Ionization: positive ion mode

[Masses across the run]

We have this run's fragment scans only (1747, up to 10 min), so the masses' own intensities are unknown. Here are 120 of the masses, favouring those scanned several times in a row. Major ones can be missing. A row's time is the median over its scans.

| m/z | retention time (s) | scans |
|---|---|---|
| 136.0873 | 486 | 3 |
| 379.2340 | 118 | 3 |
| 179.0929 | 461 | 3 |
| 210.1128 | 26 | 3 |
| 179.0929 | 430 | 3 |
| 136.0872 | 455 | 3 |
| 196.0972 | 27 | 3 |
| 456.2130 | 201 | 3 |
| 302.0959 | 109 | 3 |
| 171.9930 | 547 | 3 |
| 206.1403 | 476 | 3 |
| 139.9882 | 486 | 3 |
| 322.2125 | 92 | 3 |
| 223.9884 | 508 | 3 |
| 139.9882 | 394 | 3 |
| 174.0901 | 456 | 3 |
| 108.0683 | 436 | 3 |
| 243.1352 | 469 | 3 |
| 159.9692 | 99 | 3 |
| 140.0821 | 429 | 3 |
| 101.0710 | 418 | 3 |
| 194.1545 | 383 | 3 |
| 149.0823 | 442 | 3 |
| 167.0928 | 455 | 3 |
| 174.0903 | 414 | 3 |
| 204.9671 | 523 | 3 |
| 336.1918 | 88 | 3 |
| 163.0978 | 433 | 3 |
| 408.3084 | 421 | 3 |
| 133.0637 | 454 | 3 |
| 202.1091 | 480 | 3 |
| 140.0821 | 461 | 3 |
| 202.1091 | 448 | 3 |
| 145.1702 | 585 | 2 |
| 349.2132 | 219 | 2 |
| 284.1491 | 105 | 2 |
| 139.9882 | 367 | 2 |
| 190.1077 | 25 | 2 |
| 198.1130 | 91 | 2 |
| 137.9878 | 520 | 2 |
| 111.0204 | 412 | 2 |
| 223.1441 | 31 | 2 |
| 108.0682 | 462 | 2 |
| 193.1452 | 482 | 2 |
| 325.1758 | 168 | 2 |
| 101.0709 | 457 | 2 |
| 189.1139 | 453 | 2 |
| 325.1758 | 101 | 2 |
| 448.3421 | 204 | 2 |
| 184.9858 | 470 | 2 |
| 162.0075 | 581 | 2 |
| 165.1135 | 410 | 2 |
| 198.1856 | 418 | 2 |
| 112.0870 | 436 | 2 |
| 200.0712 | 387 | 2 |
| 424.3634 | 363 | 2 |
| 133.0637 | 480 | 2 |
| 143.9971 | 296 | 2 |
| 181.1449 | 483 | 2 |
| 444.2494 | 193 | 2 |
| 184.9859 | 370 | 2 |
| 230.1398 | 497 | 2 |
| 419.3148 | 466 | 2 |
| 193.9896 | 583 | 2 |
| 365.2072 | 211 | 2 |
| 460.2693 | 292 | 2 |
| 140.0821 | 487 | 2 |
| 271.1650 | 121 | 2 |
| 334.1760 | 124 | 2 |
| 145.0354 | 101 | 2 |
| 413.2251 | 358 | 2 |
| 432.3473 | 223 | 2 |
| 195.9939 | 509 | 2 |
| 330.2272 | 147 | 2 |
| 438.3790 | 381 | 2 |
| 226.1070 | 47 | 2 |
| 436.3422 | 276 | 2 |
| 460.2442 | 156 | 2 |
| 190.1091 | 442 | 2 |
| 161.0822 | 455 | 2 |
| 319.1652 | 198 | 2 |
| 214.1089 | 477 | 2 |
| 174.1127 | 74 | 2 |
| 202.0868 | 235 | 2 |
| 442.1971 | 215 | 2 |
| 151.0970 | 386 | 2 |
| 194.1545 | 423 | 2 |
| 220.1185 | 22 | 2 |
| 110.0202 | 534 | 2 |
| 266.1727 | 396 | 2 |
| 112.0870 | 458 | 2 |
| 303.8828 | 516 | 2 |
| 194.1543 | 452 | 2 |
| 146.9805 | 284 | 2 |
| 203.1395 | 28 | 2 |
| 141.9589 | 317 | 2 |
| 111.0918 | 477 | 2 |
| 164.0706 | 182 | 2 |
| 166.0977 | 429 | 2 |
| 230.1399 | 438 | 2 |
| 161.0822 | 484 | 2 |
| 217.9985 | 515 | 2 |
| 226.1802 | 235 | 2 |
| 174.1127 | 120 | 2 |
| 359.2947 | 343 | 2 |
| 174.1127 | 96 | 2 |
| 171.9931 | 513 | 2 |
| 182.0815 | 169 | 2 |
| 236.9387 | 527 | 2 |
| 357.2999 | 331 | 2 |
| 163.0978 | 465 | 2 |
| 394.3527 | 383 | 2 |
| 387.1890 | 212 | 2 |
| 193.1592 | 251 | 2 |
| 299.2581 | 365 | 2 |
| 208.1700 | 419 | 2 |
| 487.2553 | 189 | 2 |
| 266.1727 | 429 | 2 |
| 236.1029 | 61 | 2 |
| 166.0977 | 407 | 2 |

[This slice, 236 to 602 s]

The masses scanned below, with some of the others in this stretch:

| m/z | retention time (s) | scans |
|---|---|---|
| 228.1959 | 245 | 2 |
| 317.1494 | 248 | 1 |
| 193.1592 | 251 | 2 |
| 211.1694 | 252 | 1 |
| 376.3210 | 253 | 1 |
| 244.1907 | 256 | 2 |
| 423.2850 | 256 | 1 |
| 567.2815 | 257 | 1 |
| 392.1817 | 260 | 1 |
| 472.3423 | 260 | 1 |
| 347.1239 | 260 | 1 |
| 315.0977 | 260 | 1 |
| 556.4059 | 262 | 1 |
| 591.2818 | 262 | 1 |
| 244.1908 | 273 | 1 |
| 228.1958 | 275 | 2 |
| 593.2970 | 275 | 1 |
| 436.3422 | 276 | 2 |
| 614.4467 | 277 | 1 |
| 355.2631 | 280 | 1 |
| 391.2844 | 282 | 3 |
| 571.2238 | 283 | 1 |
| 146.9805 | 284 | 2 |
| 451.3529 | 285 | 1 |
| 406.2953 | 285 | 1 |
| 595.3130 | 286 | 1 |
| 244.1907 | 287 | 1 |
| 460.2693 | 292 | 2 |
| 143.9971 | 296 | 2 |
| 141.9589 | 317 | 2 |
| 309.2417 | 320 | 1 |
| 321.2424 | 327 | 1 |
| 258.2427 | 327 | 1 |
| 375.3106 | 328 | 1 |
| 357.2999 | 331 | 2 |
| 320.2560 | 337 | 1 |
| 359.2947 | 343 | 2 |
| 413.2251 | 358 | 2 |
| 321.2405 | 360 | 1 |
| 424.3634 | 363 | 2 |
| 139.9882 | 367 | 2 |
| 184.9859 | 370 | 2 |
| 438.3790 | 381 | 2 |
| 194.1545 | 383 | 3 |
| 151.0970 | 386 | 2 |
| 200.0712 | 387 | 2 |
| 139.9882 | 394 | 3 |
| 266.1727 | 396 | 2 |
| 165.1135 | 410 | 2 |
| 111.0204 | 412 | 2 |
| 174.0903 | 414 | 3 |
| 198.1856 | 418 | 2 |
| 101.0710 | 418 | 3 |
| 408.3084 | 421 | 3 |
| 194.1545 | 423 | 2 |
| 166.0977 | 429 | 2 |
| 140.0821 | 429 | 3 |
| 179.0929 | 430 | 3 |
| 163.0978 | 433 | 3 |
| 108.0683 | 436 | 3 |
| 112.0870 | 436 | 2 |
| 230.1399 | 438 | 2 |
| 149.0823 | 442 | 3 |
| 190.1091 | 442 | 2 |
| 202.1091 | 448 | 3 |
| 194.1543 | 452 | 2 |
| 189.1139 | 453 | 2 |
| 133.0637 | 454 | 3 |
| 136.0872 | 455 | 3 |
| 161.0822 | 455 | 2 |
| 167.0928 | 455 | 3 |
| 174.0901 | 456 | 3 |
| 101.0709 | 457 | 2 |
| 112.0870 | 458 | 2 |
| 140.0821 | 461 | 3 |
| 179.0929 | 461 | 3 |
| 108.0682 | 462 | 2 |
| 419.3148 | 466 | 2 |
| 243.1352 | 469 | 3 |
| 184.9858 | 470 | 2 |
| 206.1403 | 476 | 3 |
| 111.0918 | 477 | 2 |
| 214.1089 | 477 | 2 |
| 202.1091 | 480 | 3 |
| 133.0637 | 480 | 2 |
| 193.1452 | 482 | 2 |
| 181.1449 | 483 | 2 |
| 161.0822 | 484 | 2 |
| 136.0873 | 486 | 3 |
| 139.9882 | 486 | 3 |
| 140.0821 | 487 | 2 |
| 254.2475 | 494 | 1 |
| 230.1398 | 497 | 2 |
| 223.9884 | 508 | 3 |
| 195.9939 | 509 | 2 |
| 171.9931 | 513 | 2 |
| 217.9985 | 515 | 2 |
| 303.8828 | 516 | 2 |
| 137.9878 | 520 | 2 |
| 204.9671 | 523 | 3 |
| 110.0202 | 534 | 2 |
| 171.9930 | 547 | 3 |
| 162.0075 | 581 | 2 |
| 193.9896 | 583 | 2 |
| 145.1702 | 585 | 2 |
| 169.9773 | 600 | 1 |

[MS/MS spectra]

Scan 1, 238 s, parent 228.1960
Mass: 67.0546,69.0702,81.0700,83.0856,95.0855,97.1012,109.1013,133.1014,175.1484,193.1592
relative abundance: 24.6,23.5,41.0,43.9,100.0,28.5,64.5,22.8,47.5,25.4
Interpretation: Composition C13H26NO2+; not identified further.
Fragment ions: 67.0546 = C5H7+ (C8H19NO2 lost); 69.0702 = C5H9+ (C8H17NO2 lost); 81.0700 = C6H9+ (C7H17NO2 lost); 83.0856 = C6H11+ (C7H15NO2 lost); 95.0855 = C7H11+ (C6H15NO2 lost); 97.1012 = C7H13+ (C6H13NO2 lost); 109.1013 = C8H13+ (C5H13NO2 lost); 133.1014 = C10H13+; 175.1484 = C13H19+ (2 H2O + NH3 lost); 193.1592 = C13H21O+ (H2O + NH3 lost)

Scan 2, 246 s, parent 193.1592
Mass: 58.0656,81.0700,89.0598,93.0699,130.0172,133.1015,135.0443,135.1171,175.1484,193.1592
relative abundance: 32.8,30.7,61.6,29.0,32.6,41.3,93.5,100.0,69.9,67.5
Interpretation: Composition C13H21O+; not identified further. Likely class: Prenol lipids.
Possible structures (probability): 15% Ionone, CC(=O)C=CC1C(C)=CCCC1(C)C as [M+H]+; 3% 4-(6,6-dimethyl-2-bicyclo[3.1.1]hept-2-enyl)butan-2-one, CC(=O)CCC1=CCC2CC1C2(C)C as [M+H]+; 3% C=C1CCC(O)C(C)(C)C1CCC(C)=O as [M+H-H2O]+; 79% something else
Fragment ions: 81.0700 = C6H9+ (C7H12O lost); 93.0699 = C7H9+ (C6H12O lost); 133.1015 = C10H13+ (C3H8O lost); 135.1171 = C10H15+ (C3H6O lost); 175.1484 = C13H19+ (H2O lost); 193.1592 = C13H21O+ (precursor)

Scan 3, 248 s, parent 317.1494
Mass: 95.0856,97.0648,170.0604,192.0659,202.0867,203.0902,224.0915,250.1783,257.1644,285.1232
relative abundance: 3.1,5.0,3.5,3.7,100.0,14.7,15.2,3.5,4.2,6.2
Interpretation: C17H21N2O4+; most likely C17H20N2O4 as [M+H]+. No structure assigned.
Possible structures for C17H20N2O4 [M+H]+ (probability): 52% COC(=O)C1=C(C)NC(C)=C(C(=O)OC)C1c1ccccc1N; 48% something else
Fragment ions: 97.0648 = C6H9O+; 202.0867 = C12H12NO2+ (C5H9NO2 lost); 224.0915 = C11H14NO4+ (C6H7N lost); 285.1232 = C16H17N2O3+ (CH4O lost)

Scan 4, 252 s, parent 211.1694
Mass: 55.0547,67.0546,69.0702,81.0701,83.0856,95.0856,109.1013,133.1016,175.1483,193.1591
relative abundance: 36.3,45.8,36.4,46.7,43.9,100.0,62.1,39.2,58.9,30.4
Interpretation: Likely the lipid FA 13:1;O (C13H24O3, [M+H-H2O]+).
Fragment ions: 55.0547 = C4H7+ (C9H16O2 lost); 67.0546 = C5H7+ (C8H16O2 lost); 69.0702 = C5H9+ (C8H14O2 lost); 81.0701 = C6H9+ (C7H14O2 lost); 83.0856 = C6H11+ (C7H12O2 lost); 95.0856 = C7H11+ (C6H12O2 lost); 109.1013 = C8H13+ (C5H10O2 lost); 133.1016 = C10H13+; 175.1483 = C13H19+ (2 H2O lost); 193.1591 = C13H21O+ (H2O lost)

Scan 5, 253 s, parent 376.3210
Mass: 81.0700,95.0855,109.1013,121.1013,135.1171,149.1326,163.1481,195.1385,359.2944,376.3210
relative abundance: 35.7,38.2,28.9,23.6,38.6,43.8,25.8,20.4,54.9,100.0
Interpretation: Composition C24H42NO2+; not identified further. Likely class: Steroids and steroid derivatives.
Fragment ions: 81.0700 = C6H9+; 95.0855 = C7H11+; 109.1013 = C8H13+; 121.1013 = C9H13+; 135.1171 = C10H15+; 149.1326 = C11H17+; 163.1481 = C12H19+; 195.1385 = C12H19O2+ (C12H23N lost); 359.2944 = C24H39O2+ (NH3 lost); 376.3210 = C24H42NO2+ (precursor)

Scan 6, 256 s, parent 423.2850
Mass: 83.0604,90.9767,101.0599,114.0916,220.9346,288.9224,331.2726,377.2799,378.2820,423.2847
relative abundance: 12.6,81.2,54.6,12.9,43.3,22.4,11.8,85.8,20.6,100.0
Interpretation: Tentative composition C23H39N2O5+. The call may need more than this one scan.

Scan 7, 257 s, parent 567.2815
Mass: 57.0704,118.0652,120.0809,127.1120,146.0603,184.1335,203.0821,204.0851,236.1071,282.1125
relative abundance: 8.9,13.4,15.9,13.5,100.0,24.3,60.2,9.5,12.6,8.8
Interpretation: Tentative composition C30H39N4O7+.
Fragment ions: 57.0704 = C4H9+; 118.0652 = C8H8N+; 120.0809 = C8H10N+; 127.1120 = C8H15O+; 146.0603 = C9H8NO+; 184.1335 = C10H18NO2+; 203.0821 = C11H11N2O2+; 236.1071 = C16H14NO+; 282.1125 = C17H16NO3+

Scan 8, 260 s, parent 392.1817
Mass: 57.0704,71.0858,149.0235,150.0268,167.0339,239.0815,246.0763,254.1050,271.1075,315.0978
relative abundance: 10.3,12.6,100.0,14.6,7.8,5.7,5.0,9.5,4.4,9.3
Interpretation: Tentative composition C19H26N3O6+. The call may need more than this one scan.
Possible structures for C19H25N3O6 [M+H]+ (probability): 17% Phe-Glu-Pro, NC(Cc1ccccc1)C(=O)NC(CCC(=O)O)C(=O)N1CCCC1C(=O)O; 83% something else
Fragment ions: 57.0704 = C4H9+; 71.0858 = C5H11+; 149.0235 = C8H5O3+; 167.0339 = C8H7O4+; 246.0763 = C13H12NO4+ (C6H14N2O2 lost); 271.1075 = C15H15N2O3+ (C4H11NO3 lost); 315.0978 = C16H15N2O5+

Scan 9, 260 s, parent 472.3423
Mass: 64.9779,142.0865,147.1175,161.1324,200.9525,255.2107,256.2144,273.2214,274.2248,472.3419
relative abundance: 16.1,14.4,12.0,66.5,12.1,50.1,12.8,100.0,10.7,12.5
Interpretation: Composition C29H46NO4+; not identified further.
Fragment ions: 142.0865 = C7H12NO2+; 147.1175 = C11H15+; 161.1324 = C12H17+; 255.2107 = C19H27+; 273.2214 = C19H29O+ (C10H17NO3 lost); 472.3419 = C29H46NO4+ (precursor)

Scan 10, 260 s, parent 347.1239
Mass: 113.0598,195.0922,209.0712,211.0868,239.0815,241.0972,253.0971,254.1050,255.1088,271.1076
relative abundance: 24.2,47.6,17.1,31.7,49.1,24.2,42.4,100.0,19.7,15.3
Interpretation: [M+H]+, C17H18N2O6, COC(=O)C1=C(C)NC(C)=C(C(=O)OC)C1c1ccccc1[N+](=O)[O-], Nifedipine [level 2] Alternative with the same formula: COC(=O)C1=C(C)N=C(C)C(C(=O)OC)C1c1ccccc1[N+](=O)[O-]. Compound class: Pyridines and derivatives.
Fragment ions: 195.0922 = C13H11N2+ (C4H8O6 lost); 209.0712 = C13H9N2O+ (C4H10O5 lost); 211.0868 = C13H11N2O+ (C4H8O5 lost); 239.0815 = C14H11N2O2+ (C3H8O4 lost); 241.0972 = C14H13N2O2+ (C3H6O4 lost); 253.0971 = C15H13N2O2+ (C2H6O4 lost); 254.1050 = C15H14N2O2+•; 271.1076 = C15H15N2O3+ (C2H4O3 lost)

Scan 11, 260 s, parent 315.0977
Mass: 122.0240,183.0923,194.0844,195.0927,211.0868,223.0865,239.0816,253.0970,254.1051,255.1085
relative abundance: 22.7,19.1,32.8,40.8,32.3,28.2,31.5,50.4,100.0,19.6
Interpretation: Tentative composition C16H15N2O5+.
Fragment ions: 122.0240 = C6H4NO2+ (C10H11NO3 lost); 183.0923 = C12H11N2+ (C4H4O5 lost); 194.0844 = C13H10N2+•; 195.0927 = C13H11N2+ (C3H4O5 lost); 211.0868 = C13H11N2O+ (C3H4O4 lost); 223.0865 = C14H11N2O+ (C2H4O4 lost); 239.0816 = C14H11N2O2+ (C2H4O3 lost); 253.0970 = C15H13N2O2+ (CH2O3 lost); 254.1051 = C15H14N2O2+•

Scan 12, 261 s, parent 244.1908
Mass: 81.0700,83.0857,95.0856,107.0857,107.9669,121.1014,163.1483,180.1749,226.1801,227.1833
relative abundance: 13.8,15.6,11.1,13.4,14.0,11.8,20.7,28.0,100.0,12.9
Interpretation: C13H26NO3+; most likely C13H25NO3 as [M+H]+. No structure assigned.
Possible structures for C13H25NO3 [M+H]+ (probability): 21% 13-amino-13-oxotridecanoic acid, NC(=O)CCCCCCCCCCCC(=O)O (in silico); 79% something else
Fragment ions: 81.0700 = C6H9+ (C7H17NO3 lost); 83.0857 = C6H11+ (C7H15NO3 lost); 95.0856 = C7H11+ (C6H15NO3 lost); 107.0857 = C8H11+; 121.1014 = C9H13+; 163.1483 = C12H19+; 180.1749 = C12H22N+ (CH2O2 + H2O lost); 226.1801 = C13H24NO2+ (H2O lost)

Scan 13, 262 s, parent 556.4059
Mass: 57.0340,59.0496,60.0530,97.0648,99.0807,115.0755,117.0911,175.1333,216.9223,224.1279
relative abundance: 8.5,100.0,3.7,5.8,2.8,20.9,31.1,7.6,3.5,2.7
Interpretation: C27H58NO10+; most likely C27H54O10 as [M+NH4]+. No structure assigned. Likely class: Organooxygen compounds.
Possible structures for C27H54O10 [M+NH4]+ (probability): 11% CC(O)COC(C)COC(C)COC(C)COC(C)COC(C)COC(C)COC(C)COCC1CO1 (in silico); 3% CC(CO)OCC(C)OCC(C)OCC(C)OCC(C)OCC(C)OCC(C)OCC(C)OCC1CO1 (in silico); 86% something else
Fragment ions: 57.0340 = C3H5O+; 59.0496 = C3H7O+; 97.0648 = C6H9O+; 115.0755 = C6H11O2+; 117.0911 = C6H13O2+; 175.1333 = C9H19O3+

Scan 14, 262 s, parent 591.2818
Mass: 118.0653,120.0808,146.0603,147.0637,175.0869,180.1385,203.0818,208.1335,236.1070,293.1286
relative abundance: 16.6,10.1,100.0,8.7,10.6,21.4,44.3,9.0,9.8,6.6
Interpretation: Tentative composition C32H39N4O7+.
Fragment ions: 118.0653 = C8H8N+; 120.0808 = C8H10N+; 146.0603 = C9H8NO+; 175.0869 = C10H11N2O+; 180.1385 = C11H18NO+; 203.0818 = C11H11N2O2+; 208.1335 = C12H18NO2+; 236.1070 = C16H14NO+; 293.1286 = C18H17N2O2+

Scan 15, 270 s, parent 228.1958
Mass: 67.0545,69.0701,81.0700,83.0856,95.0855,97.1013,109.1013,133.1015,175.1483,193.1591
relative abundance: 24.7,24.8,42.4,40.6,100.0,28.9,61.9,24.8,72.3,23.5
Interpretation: Composition C13H26NO2+; not identified further. Likely class: Fatty Acyls.
Fragment ions: 67.0545 = C5H7+ (C8H19NO2 lost); 69.0701 = C5H9+ (C8H17NO2 lost); 81.0700 = C6H9+ (C7H17NO2 lost); 83.0856 = C6H11+ (C7H15NO2 lost); 95.0855 = C7H11+ (C6H15NO2 lost); 97.1013 = C7H13+ (C6H13NO2 lost); 109.1013 = C8H13+ (C5H13NO2 lost); 133.1015 = C10H13+; 175.1483 = C13H19+ (2 H2O + NH3 lost); 193.1591 = C13H21O+ (H2O + NH3 lost)

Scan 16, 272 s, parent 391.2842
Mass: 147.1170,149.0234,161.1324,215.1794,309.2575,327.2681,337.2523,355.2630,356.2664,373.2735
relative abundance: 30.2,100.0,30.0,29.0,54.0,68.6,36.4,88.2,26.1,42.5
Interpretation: Composition C24H39O4+; not identified further. Likely class: Steroids and steroid derivatives.
Fragment ions: 147.1170 = C11H15+; 149.0234 = C8H5O3+; 161.1324 = C12H17+; 215.1794 = C16H23+ (C8H16O4 lost); 309.2575 = C23H33+; 327.2681 = C23H35O+ (CH2O2 + H2O lost); 337.2523 = C24H33O+ (3 H2O lost); 355.2630 = C24H35O2+ (2 H2O lost); 373.2735 = C24H37O3+ (H2O lost)

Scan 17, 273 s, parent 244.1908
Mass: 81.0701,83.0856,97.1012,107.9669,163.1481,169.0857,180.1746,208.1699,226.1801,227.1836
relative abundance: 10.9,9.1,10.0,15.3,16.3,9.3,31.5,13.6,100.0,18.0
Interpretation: C13H26NO3+; most likely C13H25NO3 as [M+H]+. No structure assigned. Likely class: Fatty Acyls.
Possible structures for C13H25NO3 [M+H]+ (probability): 21% 13-amino-13-oxotridecanoic acid, NC(=O)CCCCCCCCCCCC(=O)O (in silico); 79% something else
Fragment ions: 81.0701 = C6H9+ (C7H17NO3 lost); 83.0856 = C6H11+ (C7H15NO3 lost); 97.1012 = C7H13+ (C6H13NO3 lost); 163.1481 = C12H19+; 180.1746 = C12H22N+ (CH2O2 + H2O lost); 208.1699 = C13H22NO+ (2 H2O lost); 226.1801 = C13H24NO2+ (H2O lost)

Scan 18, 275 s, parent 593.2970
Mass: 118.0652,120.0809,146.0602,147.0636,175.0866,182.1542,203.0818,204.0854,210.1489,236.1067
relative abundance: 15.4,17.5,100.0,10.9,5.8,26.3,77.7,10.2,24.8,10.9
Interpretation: Tentative composition C32H41N4O7+.
Fragment ions: 118.0652 = C8H8N+; 120.0809 = C8H10N+; 146.0602 = C9H8NO+; 175.0866 = C10H11N2O+; 182.1542 = C11H20NO+; 203.0818 = C11H11N2O2+; 210.1489 = C12H20NO2+; 236.1067 = C16H14NO+

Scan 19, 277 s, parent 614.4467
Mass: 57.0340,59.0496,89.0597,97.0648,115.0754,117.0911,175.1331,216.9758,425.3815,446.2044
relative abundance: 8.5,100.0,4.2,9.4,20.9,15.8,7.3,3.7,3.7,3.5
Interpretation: C30H64NO11+; most likely C30H60O11 as [M+NH4]+. No structure assigned. Likely class: Organooxygen compounds.
Possible structures for C30H60O11 [M+NH4]+ (probability): 16% CC(O)COC(C)COC(C)COC(C)COC(C)COC(C)COC(C)COC(C)COC(C)COCC1CO1 (in silico); 6% CC(CO)OCC(C)OCC(C)OCC(C)OCC(C)OCC(C)OCC(C)OCC(C)OCC(C)OCC1CO1 (in silico); 78% something else
Fragment ions: 57.0340 = C3H5O+; 59.0496 = C3H7O+; 89.0597 = C4H9O2+; 97.0648 = C6H9O+; 115.0754 = C6H11O2+; 117.0911 = C6H13O2+; 175.1331 = C9H19O3+

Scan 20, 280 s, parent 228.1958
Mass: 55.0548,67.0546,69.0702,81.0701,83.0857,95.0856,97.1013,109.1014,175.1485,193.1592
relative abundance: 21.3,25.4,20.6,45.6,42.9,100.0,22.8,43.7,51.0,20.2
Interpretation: Composition C13H26NO2+; not identified further.
Fragment ions: 55.0548 = C4H7+ (C9H19NO2 lost); 67.0546 = C5H7+ (C8H19NO2 lost); 69.0702 = C5H9+ (C8H17NO2 lost); 81.0701 = C6H9+ (C7H17NO2 lost); 83.0857 = C6H11+ (C7H15NO2 lost); 95.0856 = C7H11+ (C6H15NO2 lost); 97.1013 = C7H13+ (C6H13NO2 lost); 109.1014 = C8H13+ (C5H13NO2 lost); 175.1485 = C13H19+ (2 H2O + NH3 lost); 193.1592 = C13H21O+ (H2O + NH3 lost)

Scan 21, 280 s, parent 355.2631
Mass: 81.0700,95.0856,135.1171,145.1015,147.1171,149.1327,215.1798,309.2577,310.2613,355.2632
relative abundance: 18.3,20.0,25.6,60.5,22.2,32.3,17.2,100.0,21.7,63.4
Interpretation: Composition C24H35O2+; not identified further. Likely class: Steroids and steroid derivatives.
Fragment ions: 81.0700 = C6H9+; 95.0856 = C7H11+; 135.1171 = C10H15+; 145.1015 = C11H13+; 147.1171 = C11H15+; 149.1327 = C11H17+; 215.1798 = C16H23+ (C8H12O2 lost); 309.2577 = C23H33+ (CH2O2 lost); 355.2632 = C24H35O2+ (precursor)

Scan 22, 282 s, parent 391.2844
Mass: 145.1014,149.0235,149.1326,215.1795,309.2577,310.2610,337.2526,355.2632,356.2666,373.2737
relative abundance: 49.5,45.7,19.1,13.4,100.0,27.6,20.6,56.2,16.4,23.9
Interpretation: Neutral formula C24H38O4 ([M+H]+); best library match 12-Ketolithocholic acid, SMILES CC(CCC(=O)O)C1CCC2C3CCC4CC(O)CCC4(C)C3CC(=O)C12C.
Fragment ions: 145.1014 = C11H13+; 149.1326 = C11H17+; 215.1795 = C16H23+ (C8H16O4 lost); 309.2577 = C23H33+; 337.2526 = C24H33O+ (3 H2O lost); 355.2632 = C24H35O2+ (2 H2O lost); 373.2737 = C24H37O3+ (H2O lost)

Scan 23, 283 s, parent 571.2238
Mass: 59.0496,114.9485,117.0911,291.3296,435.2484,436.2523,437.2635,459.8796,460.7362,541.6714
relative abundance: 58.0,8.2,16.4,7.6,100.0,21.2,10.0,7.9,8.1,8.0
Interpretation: Fragments with one fitting formula: 117.0911 C6H13O2+, 59.0496 C3H7O+.

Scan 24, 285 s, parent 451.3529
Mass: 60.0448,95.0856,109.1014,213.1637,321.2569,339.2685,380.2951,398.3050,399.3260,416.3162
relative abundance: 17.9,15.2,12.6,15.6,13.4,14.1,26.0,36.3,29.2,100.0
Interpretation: Tentative composition C26H47N2O4+.
Fragment ions: 60.0448 = C2H6NO+; 95.0856 = C7H11+; 109.1014 = C8H13+; 213.1637 = C16H21+; 339.2685 = C24H35O+; 380.2951 = C26H38NO+; 398.3050 = C26H40NO2+ (2 H2O + NH3 lost); 416.3162 = C26H42NO3+ (H2O + NH3 lost)

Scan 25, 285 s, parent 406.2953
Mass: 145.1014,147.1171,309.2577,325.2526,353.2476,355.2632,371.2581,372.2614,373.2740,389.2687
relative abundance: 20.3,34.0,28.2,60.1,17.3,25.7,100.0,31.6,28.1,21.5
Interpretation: Composition C24H40NO4+; not identified further.
Fragment ions: 145.1014 = C11H13+; 147.1171 = C11H15+; 309.2577 = C23H33+; 325.2526 = C23H33O+; 353.2476 = C24H33O2+ (2 H2O + NH3 lost); 371.2581 = C24H35O3+ (H2O + NH3 lost); 389.2687 = C24H37O4+ (NH3 lost)

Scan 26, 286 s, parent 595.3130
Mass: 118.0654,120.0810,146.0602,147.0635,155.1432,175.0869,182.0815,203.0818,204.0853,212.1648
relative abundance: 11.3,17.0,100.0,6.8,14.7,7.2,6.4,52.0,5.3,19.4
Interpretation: Fragments with one fitting formula: 155.1432 C10H19O+, 120.0810 C8H10N+, 118.0654 C8H8N+. Tentative formulas, best first: C32H43N4O7+ 0.13.

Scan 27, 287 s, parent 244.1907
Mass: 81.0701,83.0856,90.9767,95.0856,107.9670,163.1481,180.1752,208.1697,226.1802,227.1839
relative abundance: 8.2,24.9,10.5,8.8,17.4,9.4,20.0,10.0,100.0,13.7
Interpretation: C13H26NO3+; most likely C13H25NO3 as [M+H]+. No structure assigned. Likely class: Fatty Acyls.
Possible structures for C13H25NO3 [M+H]+ (probability): 21% 13-amino-13-oxotridecanoic acid, NC(=O)CCCCCCCCCCCC(=O)O (in silico); 79% something else
Fragment ions: 81.0701 = C6H9+ (C7H17NO3 lost); 83.0856 = C6H11+ (C7H15NO3 lost); 95.0856 = C7H11+ (C6H15NO3 lost); 163.1481 = C12H19+; 180.1752 = C12H22N+ (CH2O2 + H2O lost); 208.1697 = C13H22NO+ (2 H2O lost); 226.1802 = C13H24NO2+ (H2O lost)

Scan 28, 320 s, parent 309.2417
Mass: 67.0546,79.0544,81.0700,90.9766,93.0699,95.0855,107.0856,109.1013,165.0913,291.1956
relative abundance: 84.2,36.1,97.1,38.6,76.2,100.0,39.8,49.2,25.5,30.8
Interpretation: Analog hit: FA 18:2 | [M+H-H2O]+ | delta +46.0055 | +CH2O2. (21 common, 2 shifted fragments) Ion formula C19H33O3+. The formula is firmer than the structure.
Fragment ions: 67.0546 = C5H7+; 79.0544 = C6H7+; 81.0700 = C6H9+; 93.0699 = C7H9+; 95.0855 = C7H11+; 107.0856 = C8H11+; 109.1013 = C8H13+; 165.0913 = C10H13O2+ (C9H20O lost)

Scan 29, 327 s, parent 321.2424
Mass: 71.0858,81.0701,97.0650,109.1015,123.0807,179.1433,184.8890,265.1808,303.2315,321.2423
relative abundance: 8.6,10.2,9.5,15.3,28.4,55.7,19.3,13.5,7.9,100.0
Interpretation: Composition C20H33O3+; not identified further.
Fragment ions: 71.0858 = C5H11+; 81.0701 = C6H9+; 97.0650 = C6H9O+; 109.1015 = C8H13+; 123.0807 = C8H11O+ (C12H22O2 lost); 179.1433 = C12H19O+ (C8H14O2 lost); 265.1808 = C16H25O3+ (C4H8 lost); 303.2315 = C20H31O2+ (H2O lost); 321.2423 = C20H33O3+ (precursor)

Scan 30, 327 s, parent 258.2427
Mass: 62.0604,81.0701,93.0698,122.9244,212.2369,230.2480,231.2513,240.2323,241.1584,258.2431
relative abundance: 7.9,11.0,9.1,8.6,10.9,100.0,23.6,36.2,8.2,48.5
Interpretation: C15H32NO2+; most likely C15H31NO2 as [M+H]+. No structure assigned.
Fragment ions: 62.0604 = C2H8NO+ (C13H24O lost); 81.0701 = C6H9+; 93.0698 = C7H9+; 212.2369 = C14H30N+ (CH2O2 lost); 230.2480 = C14H32NO+ (CO lost); 240.2323 = C15H30NO+ (H2O lost); 258.2431 = C15H32NO2+ (precursor)

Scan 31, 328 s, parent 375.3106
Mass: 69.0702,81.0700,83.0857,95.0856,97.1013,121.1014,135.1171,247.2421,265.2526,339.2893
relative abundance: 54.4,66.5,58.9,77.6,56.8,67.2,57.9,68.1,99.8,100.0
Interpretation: Likely the lipid MG 18:0;O (C21H42O5, [M+H]+).
Fragment ions: 69.0702 = C5H9+; 81.0700 = C6H9+; 83.0857 = C6H11+; 95.0856 = C7H11+; 97.1013 = C7H13+; 121.1014 = C9H13+; 135.1171 = C10H15+; 247.2421 = C18H31+; 265.2526 = C18H33O+; 339.2893 = C21H39O3+ (2 H2O lost)

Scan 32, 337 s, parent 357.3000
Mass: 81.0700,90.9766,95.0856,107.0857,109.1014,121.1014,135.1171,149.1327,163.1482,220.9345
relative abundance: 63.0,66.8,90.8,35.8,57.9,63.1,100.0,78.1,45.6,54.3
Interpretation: Appears at about the same time as scan 31, and the two masses fit one molecule, C21H42O5, as [M+H]+ there and [M+H-H2O]+ here. The ion is then C21H41O4+.
Fragment ions: 81.0700 = C6H9+; 95.0856 = C7H11+; 107.0857 = C8H11+; 109.1014 = C8H13+; 121.1014 = C9H13+; 135.1171 = C10H15+; 149.1327 = C11H17+; 163.1482 = C12H19+

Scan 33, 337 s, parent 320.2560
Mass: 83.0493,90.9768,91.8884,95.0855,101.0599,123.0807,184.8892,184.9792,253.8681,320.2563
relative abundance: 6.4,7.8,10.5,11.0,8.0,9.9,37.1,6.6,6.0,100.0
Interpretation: Composition C18H35NNaO2+; not identified further. Another ion of the same compound would help confirm this.

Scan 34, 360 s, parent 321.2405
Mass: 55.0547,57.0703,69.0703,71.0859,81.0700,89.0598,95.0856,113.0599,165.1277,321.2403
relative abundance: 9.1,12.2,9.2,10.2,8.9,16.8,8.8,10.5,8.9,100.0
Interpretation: C18H34NaO3+; most likely C18H34O3 as [M+Na]+. No structure assigned. Likely class: Fatty Acyls. Another ion of the same compound would help confirm this.
Fragment ions: 55.0547 = C4H7+; 57.0703 = C4H9+; 69.0703 = C5H9+; 71.0859 = C5H11+; 81.0700 = C6H9+; 95.0856 = C7H11+; 113.0599 = C6H9O2+; 165.1277 = C11H17O+; 321.2403 = C18H34NaO3+ (precursor)

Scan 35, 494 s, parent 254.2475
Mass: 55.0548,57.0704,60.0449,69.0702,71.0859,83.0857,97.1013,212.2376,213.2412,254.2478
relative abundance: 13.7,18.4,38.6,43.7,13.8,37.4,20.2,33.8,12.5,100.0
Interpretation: C16H32NO+; most likely C16H31NO as [M+H]+. No structure assigned.
Fragment ions: 55.0548 = C4H7+ (C12H25NO lost); 57.0704 = C4H9+ (C12H23NO lost); 60.0449 = C2H6NO+ (C14H26 lost); 69.0702 = C5H9+ (C11H23NO lost); 71.0859 = C5H11+ (C11H21NO lost); 83.0857 = C6H11+ (C10H21NO lost); 97.1013 = C7H13+ (C9H19NO lost); 212.2376 = C14H30N+ (C2H2O lost); 254.2478 = C16H32NO+ (precursor)

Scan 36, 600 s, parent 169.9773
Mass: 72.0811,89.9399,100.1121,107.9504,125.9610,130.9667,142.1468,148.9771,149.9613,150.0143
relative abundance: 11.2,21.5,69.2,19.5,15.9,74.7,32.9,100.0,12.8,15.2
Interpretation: Reads as iron adduct ion (FeC4H6N2O2+).

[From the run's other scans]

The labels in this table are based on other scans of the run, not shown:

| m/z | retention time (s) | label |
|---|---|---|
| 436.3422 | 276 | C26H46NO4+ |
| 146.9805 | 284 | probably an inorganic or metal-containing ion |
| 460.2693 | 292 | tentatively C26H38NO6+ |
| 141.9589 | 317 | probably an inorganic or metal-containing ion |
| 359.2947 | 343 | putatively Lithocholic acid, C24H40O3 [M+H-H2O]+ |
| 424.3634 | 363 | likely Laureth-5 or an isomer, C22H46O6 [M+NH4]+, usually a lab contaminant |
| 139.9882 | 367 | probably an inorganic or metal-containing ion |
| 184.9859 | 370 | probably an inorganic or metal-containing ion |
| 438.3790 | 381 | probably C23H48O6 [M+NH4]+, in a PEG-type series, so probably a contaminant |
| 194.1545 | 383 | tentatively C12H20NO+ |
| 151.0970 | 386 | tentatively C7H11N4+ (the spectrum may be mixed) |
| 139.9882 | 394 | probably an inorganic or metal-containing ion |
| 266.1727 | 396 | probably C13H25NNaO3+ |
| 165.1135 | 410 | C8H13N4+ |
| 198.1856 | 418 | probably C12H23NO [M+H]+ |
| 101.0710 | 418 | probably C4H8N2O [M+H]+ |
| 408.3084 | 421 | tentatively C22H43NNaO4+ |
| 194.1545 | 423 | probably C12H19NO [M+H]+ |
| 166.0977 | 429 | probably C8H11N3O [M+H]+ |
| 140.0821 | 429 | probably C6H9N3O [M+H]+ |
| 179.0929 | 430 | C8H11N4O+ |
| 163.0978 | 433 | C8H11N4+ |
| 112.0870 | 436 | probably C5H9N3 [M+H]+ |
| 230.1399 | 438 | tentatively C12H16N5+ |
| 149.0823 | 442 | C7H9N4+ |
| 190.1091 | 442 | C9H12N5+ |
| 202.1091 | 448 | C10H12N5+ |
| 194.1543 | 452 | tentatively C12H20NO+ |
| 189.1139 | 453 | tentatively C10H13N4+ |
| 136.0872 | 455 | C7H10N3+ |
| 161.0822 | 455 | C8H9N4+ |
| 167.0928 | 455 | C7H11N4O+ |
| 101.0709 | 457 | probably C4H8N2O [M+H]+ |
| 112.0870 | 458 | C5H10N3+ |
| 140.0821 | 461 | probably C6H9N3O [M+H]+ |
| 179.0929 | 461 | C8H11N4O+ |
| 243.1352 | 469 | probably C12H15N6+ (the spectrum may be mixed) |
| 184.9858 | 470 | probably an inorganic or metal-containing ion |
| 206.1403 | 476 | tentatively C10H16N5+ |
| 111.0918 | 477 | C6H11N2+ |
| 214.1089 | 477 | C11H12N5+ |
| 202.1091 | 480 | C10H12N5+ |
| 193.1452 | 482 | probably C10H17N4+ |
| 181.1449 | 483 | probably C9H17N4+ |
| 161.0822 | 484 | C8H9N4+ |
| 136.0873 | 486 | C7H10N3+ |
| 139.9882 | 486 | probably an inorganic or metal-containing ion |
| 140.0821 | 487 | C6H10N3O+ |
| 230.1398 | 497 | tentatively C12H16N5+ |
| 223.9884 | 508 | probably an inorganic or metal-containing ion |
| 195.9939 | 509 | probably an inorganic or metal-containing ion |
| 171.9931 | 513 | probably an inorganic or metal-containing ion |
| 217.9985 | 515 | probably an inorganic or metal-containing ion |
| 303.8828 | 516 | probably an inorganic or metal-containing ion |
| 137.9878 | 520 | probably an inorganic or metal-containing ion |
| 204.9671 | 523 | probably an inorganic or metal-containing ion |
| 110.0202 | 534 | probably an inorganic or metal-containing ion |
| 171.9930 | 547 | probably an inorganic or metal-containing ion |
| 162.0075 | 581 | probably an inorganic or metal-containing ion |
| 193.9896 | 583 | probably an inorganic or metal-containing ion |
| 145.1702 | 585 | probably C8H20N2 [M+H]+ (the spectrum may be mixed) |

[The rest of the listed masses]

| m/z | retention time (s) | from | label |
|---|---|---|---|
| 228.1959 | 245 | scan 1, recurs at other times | C13H26NO2+ (perhaps background, or a peak's tail) |
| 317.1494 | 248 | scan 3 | probably C17H20N2O4 [M+H]+ |
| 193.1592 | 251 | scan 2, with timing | probably [M+H-2H2O]+ of the molecule that gives 211.1694 (likely FA 13:1;O) |
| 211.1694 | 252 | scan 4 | likely FA 13:1;O, C13H24O3 [M+H-H2O]+ |
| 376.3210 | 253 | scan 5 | C24H42NO2+ |
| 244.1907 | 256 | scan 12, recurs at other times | probably C13H25NO3 [M+H]+ (perhaps background, or a peak's tail) |
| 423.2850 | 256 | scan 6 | tentatively C23H39N2O5+ |
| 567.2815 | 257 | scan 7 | tentatively C30H39N4O7+ |
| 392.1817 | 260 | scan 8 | tentatively C19H26N3O6+ |
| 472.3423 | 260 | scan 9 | C29H46NO4+ |
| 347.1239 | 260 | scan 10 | putatively Nifedipine or an isomer, C17H18N2O6 [M+H]+ |
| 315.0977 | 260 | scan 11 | tentatively C16H15N2O5+ |
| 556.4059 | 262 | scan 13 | probably C27H54O10 [M+NH4]+ |
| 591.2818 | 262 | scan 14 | tentatively C32H39N4O7+ |
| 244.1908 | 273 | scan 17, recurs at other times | probably C13H25NO3 [M+H]+ (perhaps background, or a peak's tail) |
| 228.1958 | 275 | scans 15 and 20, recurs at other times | C13H26NO2+ (perhaps background, or a peak's tail) |
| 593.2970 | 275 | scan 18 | tentatively C32H41N4O7+ |
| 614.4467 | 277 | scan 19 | probably C30H60O11 [M+NH4]+ |
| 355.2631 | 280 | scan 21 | C24H35O2+ |
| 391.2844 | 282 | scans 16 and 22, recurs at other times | putatively 12-Ketolithocholic acid, C24H38O4 [M+H]+ (perhaps background, or a peak's tail) |
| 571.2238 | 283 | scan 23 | unknown |
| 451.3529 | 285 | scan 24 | tentatively C26H47N2O4+ |
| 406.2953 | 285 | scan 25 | C24H40NO4+ |
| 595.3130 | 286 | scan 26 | unknown |
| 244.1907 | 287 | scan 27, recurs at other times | probably C13H25NO3 [M+H]+ (perhaps background, or a peak's tail) |
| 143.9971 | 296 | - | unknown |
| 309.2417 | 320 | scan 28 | C19H33O3+ |
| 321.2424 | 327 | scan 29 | C20H33O3+ |
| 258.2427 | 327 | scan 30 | probably C15H31NO2 [M+H]+ |
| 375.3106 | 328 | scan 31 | likely MG 18:0;O, C21H42O5 [M+H]+ |
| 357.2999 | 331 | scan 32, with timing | probably [M+H-H2O]+ of the molecule that gives 375.3106 (likely MG 18:0;O) |
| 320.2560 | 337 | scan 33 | probably C18H35NNaO2+ |
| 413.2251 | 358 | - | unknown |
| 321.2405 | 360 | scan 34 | probably C18H34O3 [M+Na]+ |
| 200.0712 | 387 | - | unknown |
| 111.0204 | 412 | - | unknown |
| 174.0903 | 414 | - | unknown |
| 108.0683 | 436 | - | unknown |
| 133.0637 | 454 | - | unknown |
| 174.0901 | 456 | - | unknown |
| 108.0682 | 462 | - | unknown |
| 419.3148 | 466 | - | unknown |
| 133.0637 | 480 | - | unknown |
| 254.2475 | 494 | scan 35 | probably C16H31NO [M+H]+ |
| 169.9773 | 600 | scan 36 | probably an iron adduct ion |

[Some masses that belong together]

- At 252 s, 2 masses probably come from one molecule, likely FA 13:1;O (C13H24O3): 211.1694 [M+H-H2O]+ and 193.1592 [M+H-2H2O]+.
- At 328 s, 2 masses probably come from one molecule, likely MG 18:0;O (C21H42O5): 375.3106 [M+H]+ and 357.2999 [M+H-H2O]+.